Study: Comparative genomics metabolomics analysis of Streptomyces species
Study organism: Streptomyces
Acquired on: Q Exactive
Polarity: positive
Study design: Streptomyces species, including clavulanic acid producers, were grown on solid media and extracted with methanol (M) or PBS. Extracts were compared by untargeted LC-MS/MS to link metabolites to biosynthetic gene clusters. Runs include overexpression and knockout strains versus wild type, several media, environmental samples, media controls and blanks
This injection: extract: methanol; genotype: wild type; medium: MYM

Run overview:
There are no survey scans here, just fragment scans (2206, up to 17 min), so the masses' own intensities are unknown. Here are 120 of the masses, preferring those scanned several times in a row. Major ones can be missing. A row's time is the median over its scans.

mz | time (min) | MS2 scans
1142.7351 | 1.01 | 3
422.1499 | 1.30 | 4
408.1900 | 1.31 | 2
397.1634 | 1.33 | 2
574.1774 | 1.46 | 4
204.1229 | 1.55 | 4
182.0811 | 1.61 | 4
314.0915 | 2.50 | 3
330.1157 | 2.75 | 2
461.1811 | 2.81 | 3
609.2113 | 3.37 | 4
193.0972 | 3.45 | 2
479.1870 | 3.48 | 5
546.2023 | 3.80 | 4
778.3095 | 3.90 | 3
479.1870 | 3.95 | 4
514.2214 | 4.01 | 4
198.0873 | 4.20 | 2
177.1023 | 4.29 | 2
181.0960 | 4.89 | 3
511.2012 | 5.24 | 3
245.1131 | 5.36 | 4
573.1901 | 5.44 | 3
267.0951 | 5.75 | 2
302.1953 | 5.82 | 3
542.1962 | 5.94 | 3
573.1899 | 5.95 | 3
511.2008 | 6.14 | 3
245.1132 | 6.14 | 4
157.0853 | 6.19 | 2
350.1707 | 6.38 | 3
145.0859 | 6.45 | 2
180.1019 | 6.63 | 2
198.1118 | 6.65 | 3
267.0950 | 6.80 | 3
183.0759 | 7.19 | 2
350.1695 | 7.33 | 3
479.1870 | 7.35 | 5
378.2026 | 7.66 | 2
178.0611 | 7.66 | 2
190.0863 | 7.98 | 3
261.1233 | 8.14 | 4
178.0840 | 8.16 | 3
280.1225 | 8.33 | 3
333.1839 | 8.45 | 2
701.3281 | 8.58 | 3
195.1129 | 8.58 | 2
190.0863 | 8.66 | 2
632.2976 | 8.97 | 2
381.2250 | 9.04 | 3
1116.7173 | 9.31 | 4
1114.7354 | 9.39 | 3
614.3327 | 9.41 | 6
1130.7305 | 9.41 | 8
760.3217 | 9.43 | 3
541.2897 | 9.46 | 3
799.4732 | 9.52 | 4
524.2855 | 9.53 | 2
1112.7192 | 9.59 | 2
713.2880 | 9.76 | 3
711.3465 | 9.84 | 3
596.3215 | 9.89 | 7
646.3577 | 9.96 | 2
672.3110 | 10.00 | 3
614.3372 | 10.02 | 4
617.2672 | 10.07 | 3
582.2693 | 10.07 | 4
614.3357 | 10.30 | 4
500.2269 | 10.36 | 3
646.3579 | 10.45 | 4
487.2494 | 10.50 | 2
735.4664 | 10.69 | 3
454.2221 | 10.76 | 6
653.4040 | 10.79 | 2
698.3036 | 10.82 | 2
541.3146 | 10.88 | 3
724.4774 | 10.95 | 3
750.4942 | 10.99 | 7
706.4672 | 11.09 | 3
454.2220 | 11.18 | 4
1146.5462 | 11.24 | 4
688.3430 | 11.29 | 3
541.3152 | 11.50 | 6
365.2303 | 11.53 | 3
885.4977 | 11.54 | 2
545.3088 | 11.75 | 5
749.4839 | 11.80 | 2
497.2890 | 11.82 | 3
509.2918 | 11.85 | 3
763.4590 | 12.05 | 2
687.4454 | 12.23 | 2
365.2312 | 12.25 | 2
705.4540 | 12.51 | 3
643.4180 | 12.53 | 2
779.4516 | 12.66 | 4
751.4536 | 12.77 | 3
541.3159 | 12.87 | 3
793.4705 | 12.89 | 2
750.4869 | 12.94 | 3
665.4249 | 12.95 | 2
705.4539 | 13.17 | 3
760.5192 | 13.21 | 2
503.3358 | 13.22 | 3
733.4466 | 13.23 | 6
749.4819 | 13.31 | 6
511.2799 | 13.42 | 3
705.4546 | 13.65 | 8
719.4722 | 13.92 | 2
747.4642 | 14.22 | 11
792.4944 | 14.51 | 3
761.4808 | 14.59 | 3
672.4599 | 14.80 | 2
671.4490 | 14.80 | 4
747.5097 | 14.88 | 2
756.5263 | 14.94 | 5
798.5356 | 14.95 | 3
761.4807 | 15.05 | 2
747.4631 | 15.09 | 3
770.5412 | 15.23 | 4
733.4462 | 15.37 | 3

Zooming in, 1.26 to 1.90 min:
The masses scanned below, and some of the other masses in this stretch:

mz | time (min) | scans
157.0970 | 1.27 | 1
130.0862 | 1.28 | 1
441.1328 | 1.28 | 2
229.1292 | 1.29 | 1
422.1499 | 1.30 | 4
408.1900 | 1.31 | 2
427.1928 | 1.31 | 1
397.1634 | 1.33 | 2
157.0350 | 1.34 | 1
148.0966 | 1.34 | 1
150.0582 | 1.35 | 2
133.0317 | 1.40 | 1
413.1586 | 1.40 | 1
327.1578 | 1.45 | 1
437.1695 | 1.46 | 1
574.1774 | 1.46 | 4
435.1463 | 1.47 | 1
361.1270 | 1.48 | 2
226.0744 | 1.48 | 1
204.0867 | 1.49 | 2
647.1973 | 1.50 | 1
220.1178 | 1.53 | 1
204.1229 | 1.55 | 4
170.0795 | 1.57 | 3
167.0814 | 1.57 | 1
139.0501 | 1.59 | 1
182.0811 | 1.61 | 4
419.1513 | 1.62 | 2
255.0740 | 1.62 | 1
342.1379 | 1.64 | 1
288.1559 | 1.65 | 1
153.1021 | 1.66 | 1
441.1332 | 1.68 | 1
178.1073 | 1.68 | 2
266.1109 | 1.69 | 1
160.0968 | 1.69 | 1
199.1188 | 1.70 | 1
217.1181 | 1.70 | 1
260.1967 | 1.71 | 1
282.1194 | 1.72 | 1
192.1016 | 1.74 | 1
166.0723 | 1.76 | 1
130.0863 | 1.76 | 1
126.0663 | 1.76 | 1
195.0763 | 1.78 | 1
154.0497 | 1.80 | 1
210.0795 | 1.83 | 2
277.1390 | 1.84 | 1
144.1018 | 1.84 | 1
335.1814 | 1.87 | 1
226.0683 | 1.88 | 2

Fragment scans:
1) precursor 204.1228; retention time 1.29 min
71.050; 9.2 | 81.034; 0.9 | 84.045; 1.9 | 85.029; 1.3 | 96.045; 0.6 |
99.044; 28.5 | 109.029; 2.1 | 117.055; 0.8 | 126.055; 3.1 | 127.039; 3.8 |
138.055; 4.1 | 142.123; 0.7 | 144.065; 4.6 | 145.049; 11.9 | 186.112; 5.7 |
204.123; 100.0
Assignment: Composition C9H18NO4+; not identified further. (p = 1.00).
Peaks:
  204.123 = C9H18NO4+ precursor
  186.112 = C9H16NO3+ (H2O lost)
  145.049 = C6H9O4+ (C3H9N lost)
  144.065 = C6H10NO3+ (C3H8O lost)
  138.055 = C7H8NO2+
  127.039 = C6H7O3+
  126.055 = C6H8NO2+
  109.029 = C6H5O2+
  99.044 = C5H7O2+
  85.029 = C4H5O2+
  84.045 = C4H6NO+
  71.050 = C4H7O+

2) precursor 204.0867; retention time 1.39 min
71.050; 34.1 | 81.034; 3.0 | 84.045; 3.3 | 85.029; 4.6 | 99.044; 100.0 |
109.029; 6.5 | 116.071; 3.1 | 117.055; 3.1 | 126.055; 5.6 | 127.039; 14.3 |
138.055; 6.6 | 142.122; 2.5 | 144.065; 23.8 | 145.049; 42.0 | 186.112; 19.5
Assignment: Composition C8H14NO5+; not identified further. (p = 1.00).
Peaks:
  145.049 = C6H9O4+ (C2H5NO lost)
  144.065 = C6H10NO3+ (C2H4O2 lost)
  138.055 = C7H8NO2+
  127.039 = C6H7O3+ (C2H7NO2 lost)
  126.055 = C6H8NO2+ (C2H6O3 lost)
  109.029 = C6H5O2+
  99.044 = C5H7O2+
  85.029 = C4H5O2+
  71.050 = C4H7O+

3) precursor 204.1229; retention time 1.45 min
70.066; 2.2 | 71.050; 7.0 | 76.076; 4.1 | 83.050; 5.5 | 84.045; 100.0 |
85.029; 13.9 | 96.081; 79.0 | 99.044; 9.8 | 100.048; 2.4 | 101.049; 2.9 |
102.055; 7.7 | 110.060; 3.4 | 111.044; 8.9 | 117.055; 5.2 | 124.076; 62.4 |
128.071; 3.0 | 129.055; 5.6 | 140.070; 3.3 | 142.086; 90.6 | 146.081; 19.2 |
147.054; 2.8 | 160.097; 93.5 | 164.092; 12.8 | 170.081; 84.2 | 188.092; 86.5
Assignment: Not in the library, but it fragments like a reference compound (CC(CO)NC(CCC(=O)O)C(=O)O) offset by -1.9793 = +CH2 -O. Ion C9H18NO4+, neutral C9H17NO4. Treat the relationship as a lead only.
Peaks:
  188.092 = C8H14NO4+ (CH4 lost)
  170.081 = C8H12NO3+
  160.097 = C7H14NO3+ (C2H4O lost)
  146.081 = C6H12NO3+ (C3H6O lost)
  142.086 = C7H12NO2+ (C2H6O2 lost)
  128.071 = C6H10NO2+ (C3H8O2 lost)
  124.076 = C7H10NO+
  102.055 = C4H8NO2+
  96.081 = C6H10N+
  84.045 = C4H6NO+

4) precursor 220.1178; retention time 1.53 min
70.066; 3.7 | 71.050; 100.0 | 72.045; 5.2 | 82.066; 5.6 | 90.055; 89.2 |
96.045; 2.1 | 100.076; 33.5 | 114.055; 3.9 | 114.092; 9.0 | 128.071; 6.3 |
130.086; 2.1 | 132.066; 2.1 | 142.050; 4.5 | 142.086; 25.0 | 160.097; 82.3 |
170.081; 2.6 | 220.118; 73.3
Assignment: Ion C9H18NO5+, likely [M+H]+ of C9H17NO5; structure open. (p = 0.96).
Possible structures for C9H17NO5 [M+H]+ (probability):
  pantothenic acid, CC(C)(CO)C(O)C(=O)NCCC(=O)O (0.27)
  other (0.73)
Peaks:
  220.118 = C9H18NO5+ precursor
  160.097 = C7H14NO3+ (C2H4O2 lost)
  142.086 = C7H12NO2+ (C2H6O3 lost)
  142.050 = C6H8NO3+
  128.071 = C6H10NO2+ (C3H8O3 lost)
  114.092 = C6H12NO+
  100.076 = C5H10NO+
  90.055 = C3H8NO2+
  82.066 = C5H8N+
  72.045 = C3H6NO+
  71.050 = C4H7O+

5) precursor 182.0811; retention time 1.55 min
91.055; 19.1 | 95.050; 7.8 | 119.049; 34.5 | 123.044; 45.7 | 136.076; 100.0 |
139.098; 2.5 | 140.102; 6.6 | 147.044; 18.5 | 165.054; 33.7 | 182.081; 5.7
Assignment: Putatively Tyrosine (C9H11NO3, [M+H]+): NC(Cc1ccc(O)cc1)C(=O)O.
Peaks:
  182.081 = C9H12NO3+ precursor
  165.054 = C9H9O3+ (NH3 lost)
  147.044 = C9H7O2+ (H2O + NH3 lost)
  136.076 = C8H10NO+ (CH2O2 lost)
  123.044 = C7H7O2+ (C2H5NO lost)
  119.049 = C8H7O+ (CH5NO2 lost)
  95.050 = C6H7O+ (C3H5NO2 lost)
  91.055 = C7H7+ (C2H5NO3 lost)

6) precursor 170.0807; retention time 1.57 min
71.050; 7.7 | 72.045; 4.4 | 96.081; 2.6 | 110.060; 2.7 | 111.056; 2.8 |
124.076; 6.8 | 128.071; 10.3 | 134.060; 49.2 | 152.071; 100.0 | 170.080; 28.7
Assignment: Composition C8H12NO3+; not identified further. (p = 1.00).
Peaks:
  170.080 = C8H12NO3+ precursor
  152.071 = C8H10NO2+ (H2O lost)
  134.060 = C8H8NO+ (2 H2O lost)
  128.071 = C6H10NO2+ (C2H2O lost)
  124.076 = C7H10NO+ (CH2O2 lost)
  72.045 = C3H6NO+ (C5H6O2 lost)
  71.050 = C4H7O+ (C4H5NO2 lost)

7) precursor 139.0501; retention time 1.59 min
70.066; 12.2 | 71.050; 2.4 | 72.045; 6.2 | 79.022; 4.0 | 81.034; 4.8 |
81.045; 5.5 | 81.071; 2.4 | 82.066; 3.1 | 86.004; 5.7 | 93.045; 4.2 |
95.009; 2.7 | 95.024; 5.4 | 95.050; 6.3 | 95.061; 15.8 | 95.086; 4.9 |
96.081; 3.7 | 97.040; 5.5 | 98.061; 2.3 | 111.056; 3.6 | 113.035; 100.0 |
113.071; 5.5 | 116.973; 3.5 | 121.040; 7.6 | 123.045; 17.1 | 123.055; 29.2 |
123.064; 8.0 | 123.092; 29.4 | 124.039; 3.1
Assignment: Composition C6H7N2O2+; not identified further. (p = 1.00).
Peaks:
  121.040 = C6H5N2O+ (H2O lost)
  113.035 = C4H5N2O2+ (C2H2 lost)
  97.040 = C4H5N2O+ (C2H2O lost)
  95.061 = C5H7N2+ (CO2 lost)
  95.024 = C4H3N2O+ (C2H4O lost)
  93.045 = C5H5N2+ (CH2O2 lost)
  81.045 = C4H5N2+ (C2H2O2 lost)
  81.034 = C5H5O+ (CH2N2O lost)
  72.045 = C3H6NO+ (C3HNO lost)

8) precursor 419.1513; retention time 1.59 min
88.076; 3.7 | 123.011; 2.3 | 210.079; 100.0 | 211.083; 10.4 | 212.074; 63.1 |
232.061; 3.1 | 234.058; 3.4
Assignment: Composition C14H31N2O8S2+; not identified further. (p = 0.97). Class: Oxazinanes.
Peaks:
  212.074 = C10H14NO2S+
  210.079 = C7H16NO4S+

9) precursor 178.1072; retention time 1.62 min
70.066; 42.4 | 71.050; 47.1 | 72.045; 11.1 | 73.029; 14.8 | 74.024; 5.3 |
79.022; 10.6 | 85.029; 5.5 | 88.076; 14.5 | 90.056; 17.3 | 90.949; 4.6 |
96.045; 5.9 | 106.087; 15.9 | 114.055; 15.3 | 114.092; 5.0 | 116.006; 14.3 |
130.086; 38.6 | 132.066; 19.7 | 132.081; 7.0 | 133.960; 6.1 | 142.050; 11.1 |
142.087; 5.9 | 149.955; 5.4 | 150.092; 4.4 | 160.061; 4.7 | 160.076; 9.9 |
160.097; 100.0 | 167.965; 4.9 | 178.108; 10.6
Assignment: Ion C7H16NO4+, likely [M+H]+ of C7H15NO4; structure open. (p = 0.92).
Peaks:
  178.108 = C7H16NO4+ precursor
  160.097 = C7H14NO3+ (H2O lost)
  142.087 = C7H12NO2+ (2 H2O lost)
  132.066 = C5H10NO3+ (C2H6O lost)
  130.086 = C6H12NO2+ (CH4O2 lost)
  114.092 = C6H12NO+ (CH2O2 + H2O lost)
  114.055 = C5H8NO2+
  106.087 = C4H12NO2+ (C3H4O2 lost)
  96.045 = C5H6NO+
  90.056 = C3H8NO2+ (C4H8O2 lost)
  88.076 = C4H10NO+ (C3H6O3 lost)
  85.029 = C4H5O2+
  74.024 = C2H4NO2+
  73.029 = C3H5O2+
  72.045 = C3H6NO+
  71.050 = C4H7O+
  70.066 = C4H8N+

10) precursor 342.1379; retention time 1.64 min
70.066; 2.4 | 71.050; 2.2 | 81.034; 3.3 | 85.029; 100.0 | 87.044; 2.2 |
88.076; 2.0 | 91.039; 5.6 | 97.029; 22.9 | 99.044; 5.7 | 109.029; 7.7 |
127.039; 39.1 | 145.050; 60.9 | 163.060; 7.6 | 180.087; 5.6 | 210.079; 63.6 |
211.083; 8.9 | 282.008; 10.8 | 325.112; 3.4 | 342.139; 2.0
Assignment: Ion C12H24NO10+, likely [M+NH4]+ of C12H20O10; structure open. (p = 0.99).
Possible structures for C12H20O10 [M+NH4]+ (probability):
  OCC1OC(OC2(CO)OC3COC2C3O)C(O)C(O)C1O (0.05)
  OCC1OC(OC2C3COC(O3)C(O)C2O)C(O)C(O)C1O (0.05)
  OCC1OC2OC3C(OC(CO)C(O)C3O)OC2C(O)C1O (0.04)
  other (0.86)
Peaks:
  342.139 = C12H24NO10+ precursor
  180.087 = C6H14NO5+
  163.060 = C6H11O5+
  145.050 = C6H9O4+
  127.039 = C6H7O3+
  109.029 = C6H5O2+
  99.044 = C5H7O2+
  97.029 = C5H5O2+
  91.039 = C3H7O3+
  85.029 = C4H5O2+

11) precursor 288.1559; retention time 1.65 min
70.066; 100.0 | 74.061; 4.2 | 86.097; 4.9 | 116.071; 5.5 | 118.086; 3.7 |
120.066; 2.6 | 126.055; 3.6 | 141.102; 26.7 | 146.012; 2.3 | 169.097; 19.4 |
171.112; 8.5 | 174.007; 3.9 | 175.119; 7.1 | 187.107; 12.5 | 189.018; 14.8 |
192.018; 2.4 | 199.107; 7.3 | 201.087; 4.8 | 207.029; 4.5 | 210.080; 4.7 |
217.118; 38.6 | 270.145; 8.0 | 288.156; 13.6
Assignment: Ion C12H22N3O5+, likely [M+H]+ of C12H21N3O5; structure open. (p = 0.98).
Possible structures for C12H21N3O5 [M+H]+ (probability):
  Ala-Pro-Thr, CC(N)C(=O)N1CCCC1C(=O)NC(C(=O)O)C(C)O (0.35)
  other (0.65)
Peaks:
  288.156 = C12H22N3O5+ precursor
  270.145 = C12H20N3O4+ (H2O lost)
  217.118 = C9H17N2O4+ (C3H5NO lost)
  201.087 = C8H13N2O4+ (C4H9NO lost)
  199.107 = C9H15N2O3+ (C3H7NO2 lost)
  187.107 = C8H15N2O3+
  171.112 = C8H15N2O2+
  169.097 = C8H13N2O2+
  141.102 = C7H13N2O+
  116.071 = C5H10NO2+
  86.097 = C5H12N+
  74.061 = C3H8NO+
  70.066 = C4H8N+

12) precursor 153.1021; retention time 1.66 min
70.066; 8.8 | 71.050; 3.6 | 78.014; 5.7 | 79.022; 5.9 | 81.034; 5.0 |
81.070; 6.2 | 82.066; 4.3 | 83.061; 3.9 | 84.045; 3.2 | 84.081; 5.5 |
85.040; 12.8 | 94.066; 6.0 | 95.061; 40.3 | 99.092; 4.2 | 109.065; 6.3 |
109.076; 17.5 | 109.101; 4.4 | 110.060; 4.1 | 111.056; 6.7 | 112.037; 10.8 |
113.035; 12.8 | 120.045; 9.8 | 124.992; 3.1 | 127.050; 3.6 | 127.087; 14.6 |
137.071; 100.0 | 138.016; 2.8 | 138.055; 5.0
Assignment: Composition C8H13N2O+; not identified further. (p = 0.99).
Peaks:
  137.071 = C7H9N2O+ (CH4 lost)
  127.087 = C6H11N2O+ (C2H2 lost)
  111.056 = C5H7N2O+ (C3H6 lost)
  110.060 = C6H8NO+ (C2H5N lost)
  109.076 = C6H9N2+ (C2H4O lost)
  109.065 = C7H9O+ (CH4N2 lost)
  99.092 = C5H11N2+ (C3H2O lost)
  95.061 = C5H7N2+ (C3H6O lost)
  94.066 = C6H8N+ (C2H5NO lost)
  85.040 = C3H5N2O+ (C5H8 lost)
  84.081 = C5H10N+ (C3H3NO lost)
  82.066 = C5H8N+ (C3H5NO lost)
  81.070 = C6H9+ (C2H4N2O lost)
  81.034 = C5H5O+ (C3H8N2 lost)
  70.066 = C4H8N+ (C4H5NO lost)

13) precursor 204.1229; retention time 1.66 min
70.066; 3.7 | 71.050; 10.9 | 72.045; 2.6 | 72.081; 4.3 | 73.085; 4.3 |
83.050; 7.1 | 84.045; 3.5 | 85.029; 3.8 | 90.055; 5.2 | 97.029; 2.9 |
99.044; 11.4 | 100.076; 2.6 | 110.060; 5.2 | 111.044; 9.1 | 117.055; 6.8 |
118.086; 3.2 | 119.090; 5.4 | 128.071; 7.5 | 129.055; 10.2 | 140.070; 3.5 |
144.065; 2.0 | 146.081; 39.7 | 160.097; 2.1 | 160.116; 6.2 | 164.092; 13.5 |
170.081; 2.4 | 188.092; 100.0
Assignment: Composition C9H18NO4+; not identified further. (p = 0.99).
Peaks:
  188.092 = C8H14NO4+ (CH4 lost)
  164.092 = C6H14NO4+ (C3H4 lost)
  146.081 = C6H12NO3+ (C3H6O lost)
  129.055 = C6H9O3+ (C3H9NO lost)
  128.071 = C6H10NO2+ (C3H8O2 lost)
  117.055 = C5H9O3+ (C4H9NO lost)
  111.044 = C6H7O2+
  110.060 = C6H8NO+
  99.044 = C5H7O2+
  90.055 = C3H8NO2+
  83.050 = C5H7O+
  72.081 = C4H10N+
  71.050 = C4H7O+

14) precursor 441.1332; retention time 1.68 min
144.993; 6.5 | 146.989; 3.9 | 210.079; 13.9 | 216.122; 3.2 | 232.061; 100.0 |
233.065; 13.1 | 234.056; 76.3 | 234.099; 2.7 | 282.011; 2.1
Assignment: Ion formula probably C14H30N2NaO8S2+. (p = 0.86).
Peaks:
  210.079 = C7H16NO4S+
  144.993 = C3H6NaO3S+

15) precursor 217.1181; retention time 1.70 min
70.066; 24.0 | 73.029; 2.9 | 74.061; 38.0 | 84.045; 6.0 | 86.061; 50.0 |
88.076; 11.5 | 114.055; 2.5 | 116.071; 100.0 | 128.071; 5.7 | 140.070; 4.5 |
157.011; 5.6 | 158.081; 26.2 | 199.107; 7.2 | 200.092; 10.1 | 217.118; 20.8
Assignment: Level 3: C9H16N2O4 | [M+H]+ | H-thr-pro-oh or isomer | OC(C)C(N)C(=O)N1CCCC1C(=O)O.
Peaks:
  217.118 = C9H17N2O4+ precursor
  199.107 = C9H15N2O3+ (H2O lost)
  158.081 = C7H12NO3+ (C2H5NO lost)
  128.071 = C6H10NO2+ (C3H7NO2 lost)
  116.071 = C5H10NO2+
  114.055 = C5H8NO2+
  84.045 = C4H6NO+
  74.061 = C3H8NO+
  70.066 = C4H8N+

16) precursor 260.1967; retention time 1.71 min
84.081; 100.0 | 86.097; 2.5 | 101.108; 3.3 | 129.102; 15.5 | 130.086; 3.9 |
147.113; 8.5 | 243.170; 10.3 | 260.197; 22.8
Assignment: C12H25N3O3, seen as [M+H]+. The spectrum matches H-Lys-Leu-OH, CC(C)CC(NC(=O)C(N)CCCCN)C(=O)O (MSI level 2). Isomers are not excluded. Compound class: Carboxylic acids and derivatives.
Peaks:
  260.197 = C12H26N3O3+ precursor
  243.170 = C12H23N2O3+ (NH3 lost)
  147.113 = C6H15N2O2+
  130.086 = C6H12NO2+
  129.102 = C6H13N2O+
  101.108 = C5H13N2+
  86.097 = C5H12N+
  84.081 = C5H10N+

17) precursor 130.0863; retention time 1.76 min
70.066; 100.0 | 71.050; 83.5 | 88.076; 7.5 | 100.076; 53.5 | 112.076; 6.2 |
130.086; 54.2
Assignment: Composition C6H12NO2+; not identified further. (p = 1.00).
Possible structures for C6H11NO2 [M+H]+ (probability):
  4-Acetamidobutanal, CC(=O)NCCCC=O (0.32)
  other (0.68)
Peaks:
  130.086 = C6H12NO2+ precursor
  112.076 = C6H10NO+ (H2O lost)
  100.076 = C5H10NO+ (CH2O lost)
  88.076 = C4H10NO+ (C2H2O lost)
  71.050 = C4H7O+ (C2H5NO lost)
  70.066 = C4H8N+ (C2H4O2 lost)

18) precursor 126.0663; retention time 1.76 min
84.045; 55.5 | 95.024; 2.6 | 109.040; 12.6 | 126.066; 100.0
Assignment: Composition C5H8N3O+; not identified further. (p = 1.00). Class: Diazines.
Peaks:
  126.066 = C5H8N3O+ precursor
  109.040 = C5H5N2O+ (NH3 lost)
  95.024 = C4H3N2O+ (CH5N lost)
  84.045 = C4H6NO+ (CH2N2 lost)

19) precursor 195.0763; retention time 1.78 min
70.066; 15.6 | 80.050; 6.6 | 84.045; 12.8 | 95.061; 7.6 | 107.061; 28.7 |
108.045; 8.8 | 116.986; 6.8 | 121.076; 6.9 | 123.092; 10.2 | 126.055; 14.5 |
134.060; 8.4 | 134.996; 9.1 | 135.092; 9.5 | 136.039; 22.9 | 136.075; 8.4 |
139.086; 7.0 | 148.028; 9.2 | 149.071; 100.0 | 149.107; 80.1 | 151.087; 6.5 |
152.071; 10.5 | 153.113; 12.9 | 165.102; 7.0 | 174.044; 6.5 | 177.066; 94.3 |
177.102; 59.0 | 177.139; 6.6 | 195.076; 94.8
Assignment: Ion C9H11N2O3+, likely [M+H]+ of C9H10N2O3; structure open. (p = 0.83).
Peaks:
  195.076 = C9H11N2O3+ precursor
  177.066 = C9H9N2O2+ (H2O lost)
  152.071 = C8H10NO2+ (HNCO lost)
  151.087 = C8H11N2O+ (CO2 lost)
  149.071 = C8H9N2O+ (CH2O2 lost)
  139.086 = C7H11N2O+ (C2O2 lost)
  136.075 = C8H10NO+ (CHNO2 lost)
  136.039 = C7H6NO2+ (C2H5NO lost)
  134.060 = C8H8NO+ (CH3NO2 lost)
  126.055 = C6H8NO2+ (C3H3NO lost)
  123.092 = C7H11N2+ (C2O3 lost)
  121.076 = C7H9N2+ (C2H2O3 lost)
  108.045 = C6H6NO+ (C3H5NO2 lost)
  107.061 = C6H7N2+ (C3H4O3 lost)
  95.061 = C5H7N2+
  84.045 = C4H6NO+
  80.050 = C5H6N+
  70.066 = C4H8N+

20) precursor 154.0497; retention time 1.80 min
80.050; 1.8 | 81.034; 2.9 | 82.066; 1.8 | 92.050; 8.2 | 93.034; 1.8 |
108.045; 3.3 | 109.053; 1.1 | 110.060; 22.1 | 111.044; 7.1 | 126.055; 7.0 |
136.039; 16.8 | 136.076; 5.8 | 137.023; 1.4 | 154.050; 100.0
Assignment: C7H7NO3, seen as [M+H]+. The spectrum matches 3-amino-5-hydroxybenzoic acid, Nc1cc(O)cc(C(=O)O)c1 (MSI level 2). Stereochemistry is not determined.
Peaks:
  154.050 = C7H8NO3+ precursor
  137.023 = C7H5O3+ (NH3 lost)
  136.039 = C7H6NO2+ (H2O lost)
  126.055 = C6H8NO2+ (CO lost)
  111.044 = C6H7O2+ (HNCO lost)
  110.060 = C6H8NO+ (CO2 lost)
  108.045 = C6H6NO+ (CH2O2 lost)
  93.034 = C6H5O+ (CH3NO2 lost)
  92.050 = C6H6N+ (CH2O3 lost)
  82.066 = C5H8N+ (C2O3 lost)
  81.034 = C5H5O+ (C2H3NO2 lost)
  80.050 = C5H6N+ (C2H2O3 lost)

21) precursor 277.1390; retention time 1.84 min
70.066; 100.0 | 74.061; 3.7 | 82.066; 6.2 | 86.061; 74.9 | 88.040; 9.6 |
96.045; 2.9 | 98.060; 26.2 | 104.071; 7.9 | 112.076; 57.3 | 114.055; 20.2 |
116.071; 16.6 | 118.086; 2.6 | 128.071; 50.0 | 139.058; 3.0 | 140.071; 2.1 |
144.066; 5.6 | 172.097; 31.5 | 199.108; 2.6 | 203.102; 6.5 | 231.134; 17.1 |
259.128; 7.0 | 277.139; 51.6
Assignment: Ion C11H21N2O6+, likely [M+H]+ of C11H20N2O6; structure open. (p = 0.97).
Possible structures for C11H20N2O6 [M+H]+ (probability):
  NCCCC(NC(CCCC(=O)O)C(=O)O)C(=O)O (0.19)
  other (0.81)
Peaks:
  277.139 = C11H21N2O6+ precursor
  259.128 = C11H19N2O5+ (H2O lost)
  231.134 = C10H19N2O4+ (CH2O2 lost)
  203.102 = C8H15N2O4+ (C3H6O2 lost)
  172.097 = C8H14NO3+
  144.066 = C6H10NO3+
  128.071 = C6H10NO2+
  116.071 = C5H10NO2+
  114.055 = C5H8NO2+
  112.076 = C6H10NO+
  104.071 = C4H10NO2+
  98.060 = C5H8NO+
  88.040 = C3H6NO2+
  86.061 = C4H8NO+
  82.066 = C5H8N+
  70.066 = C4H8N+

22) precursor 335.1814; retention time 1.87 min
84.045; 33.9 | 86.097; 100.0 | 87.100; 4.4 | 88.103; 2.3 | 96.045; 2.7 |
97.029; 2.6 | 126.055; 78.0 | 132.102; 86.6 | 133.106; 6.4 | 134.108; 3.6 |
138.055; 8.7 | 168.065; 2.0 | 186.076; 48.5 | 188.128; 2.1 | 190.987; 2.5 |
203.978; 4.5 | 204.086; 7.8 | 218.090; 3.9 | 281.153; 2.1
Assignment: Ion formula probably C14H27N2O7+. (p = 0.51).
Peaks:
  204.086 = C8H14NO5+
  186.076 = C8H12NO4+
  138.055 = C7H8NO2+
  132.102 = C6H14NO2+
  126.055 = C6H8NO2+
  86.097 = C5H12N+
  84.045 = C4H6NO+

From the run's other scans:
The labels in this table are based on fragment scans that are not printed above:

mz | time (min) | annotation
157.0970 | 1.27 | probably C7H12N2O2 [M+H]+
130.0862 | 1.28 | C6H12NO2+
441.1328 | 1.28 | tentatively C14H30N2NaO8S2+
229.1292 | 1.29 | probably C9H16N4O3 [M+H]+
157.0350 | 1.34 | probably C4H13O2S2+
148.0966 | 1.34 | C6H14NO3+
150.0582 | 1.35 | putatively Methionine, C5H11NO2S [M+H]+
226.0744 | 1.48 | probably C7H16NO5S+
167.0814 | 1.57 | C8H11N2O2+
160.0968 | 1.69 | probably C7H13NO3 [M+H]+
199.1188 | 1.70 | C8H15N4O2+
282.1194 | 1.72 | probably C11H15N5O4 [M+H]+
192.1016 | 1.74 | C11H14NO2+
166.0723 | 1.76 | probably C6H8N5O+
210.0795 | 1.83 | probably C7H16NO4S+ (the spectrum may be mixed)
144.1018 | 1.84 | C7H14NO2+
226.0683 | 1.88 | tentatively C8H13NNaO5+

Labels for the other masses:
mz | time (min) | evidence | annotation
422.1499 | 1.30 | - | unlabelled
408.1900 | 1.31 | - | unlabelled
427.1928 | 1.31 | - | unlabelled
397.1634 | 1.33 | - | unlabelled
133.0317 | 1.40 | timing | probably [M+H-NH3]+ of the molecule that gives 150.0582 (putatively Methionine)
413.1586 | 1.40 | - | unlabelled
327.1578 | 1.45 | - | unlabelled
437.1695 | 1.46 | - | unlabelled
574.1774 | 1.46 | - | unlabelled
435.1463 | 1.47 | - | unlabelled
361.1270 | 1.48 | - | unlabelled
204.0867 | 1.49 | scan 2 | C8H14NO5+
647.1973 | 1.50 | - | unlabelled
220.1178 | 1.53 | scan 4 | probably C9H17NO5 [M+H]+
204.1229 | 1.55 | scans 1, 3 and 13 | C9H18NO4+
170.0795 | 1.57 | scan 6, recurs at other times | C8H12NO3+ (perhaps background, or a peak's tail)
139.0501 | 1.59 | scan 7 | C6H7N2O2+
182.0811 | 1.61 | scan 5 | putatively Tyrosine, C9H11NO3 [M+H]+
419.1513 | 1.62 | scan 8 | C14H31N2O8S2+
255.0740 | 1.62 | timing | probably [M+K]+ of the molecule that gives 217.1181 (tentatively H-thr-pro-oh or an isomer)
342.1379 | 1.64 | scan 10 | probably C12H20O10 [M+NH4]+
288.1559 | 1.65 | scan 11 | probably C12H21N3O5 [M+H]+
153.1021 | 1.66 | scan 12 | C8H13N2O+
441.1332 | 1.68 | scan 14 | tentatively C14H30N2NaO8S2+
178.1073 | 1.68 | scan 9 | probably C7H15NO4 [M+H]+
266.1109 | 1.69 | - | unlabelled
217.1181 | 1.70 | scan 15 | tentatively H-thr-pro-oh or an isomer, C9H16N2O4 [M+H]+
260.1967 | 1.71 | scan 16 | putatively H-Lys-Leu-OH or an isomer, C12H25N3O3 [M+H]+
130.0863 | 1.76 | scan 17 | C6H12NO2+
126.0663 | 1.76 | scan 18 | C5H8N3O+
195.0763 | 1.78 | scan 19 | probably C9H10N2O3 [M+H]+
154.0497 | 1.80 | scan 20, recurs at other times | putatively 3-amino-5-hydroxybenzoic acid, C7H7NO3 [M+H]+ (perhaps background, or a peak's tail)
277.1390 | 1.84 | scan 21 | probably C11H20N2O6 [M+H]+
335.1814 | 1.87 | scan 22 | tentatively C14H27N2O7+

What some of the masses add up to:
- At 1.35 min, 2 masses probably come from one molecule, putatively Methionine (C5H11NO2S): 150.0582 [M+H]+ and 133.0317 [M+H-NH3]+.
- At 1.70 min, 2 masses probably come from one molecule, tentatively H-thr-pro-oh or an isomer (C9H16N2O4): 217.1181 [M+H]+ and 255.0740 [M+K]+.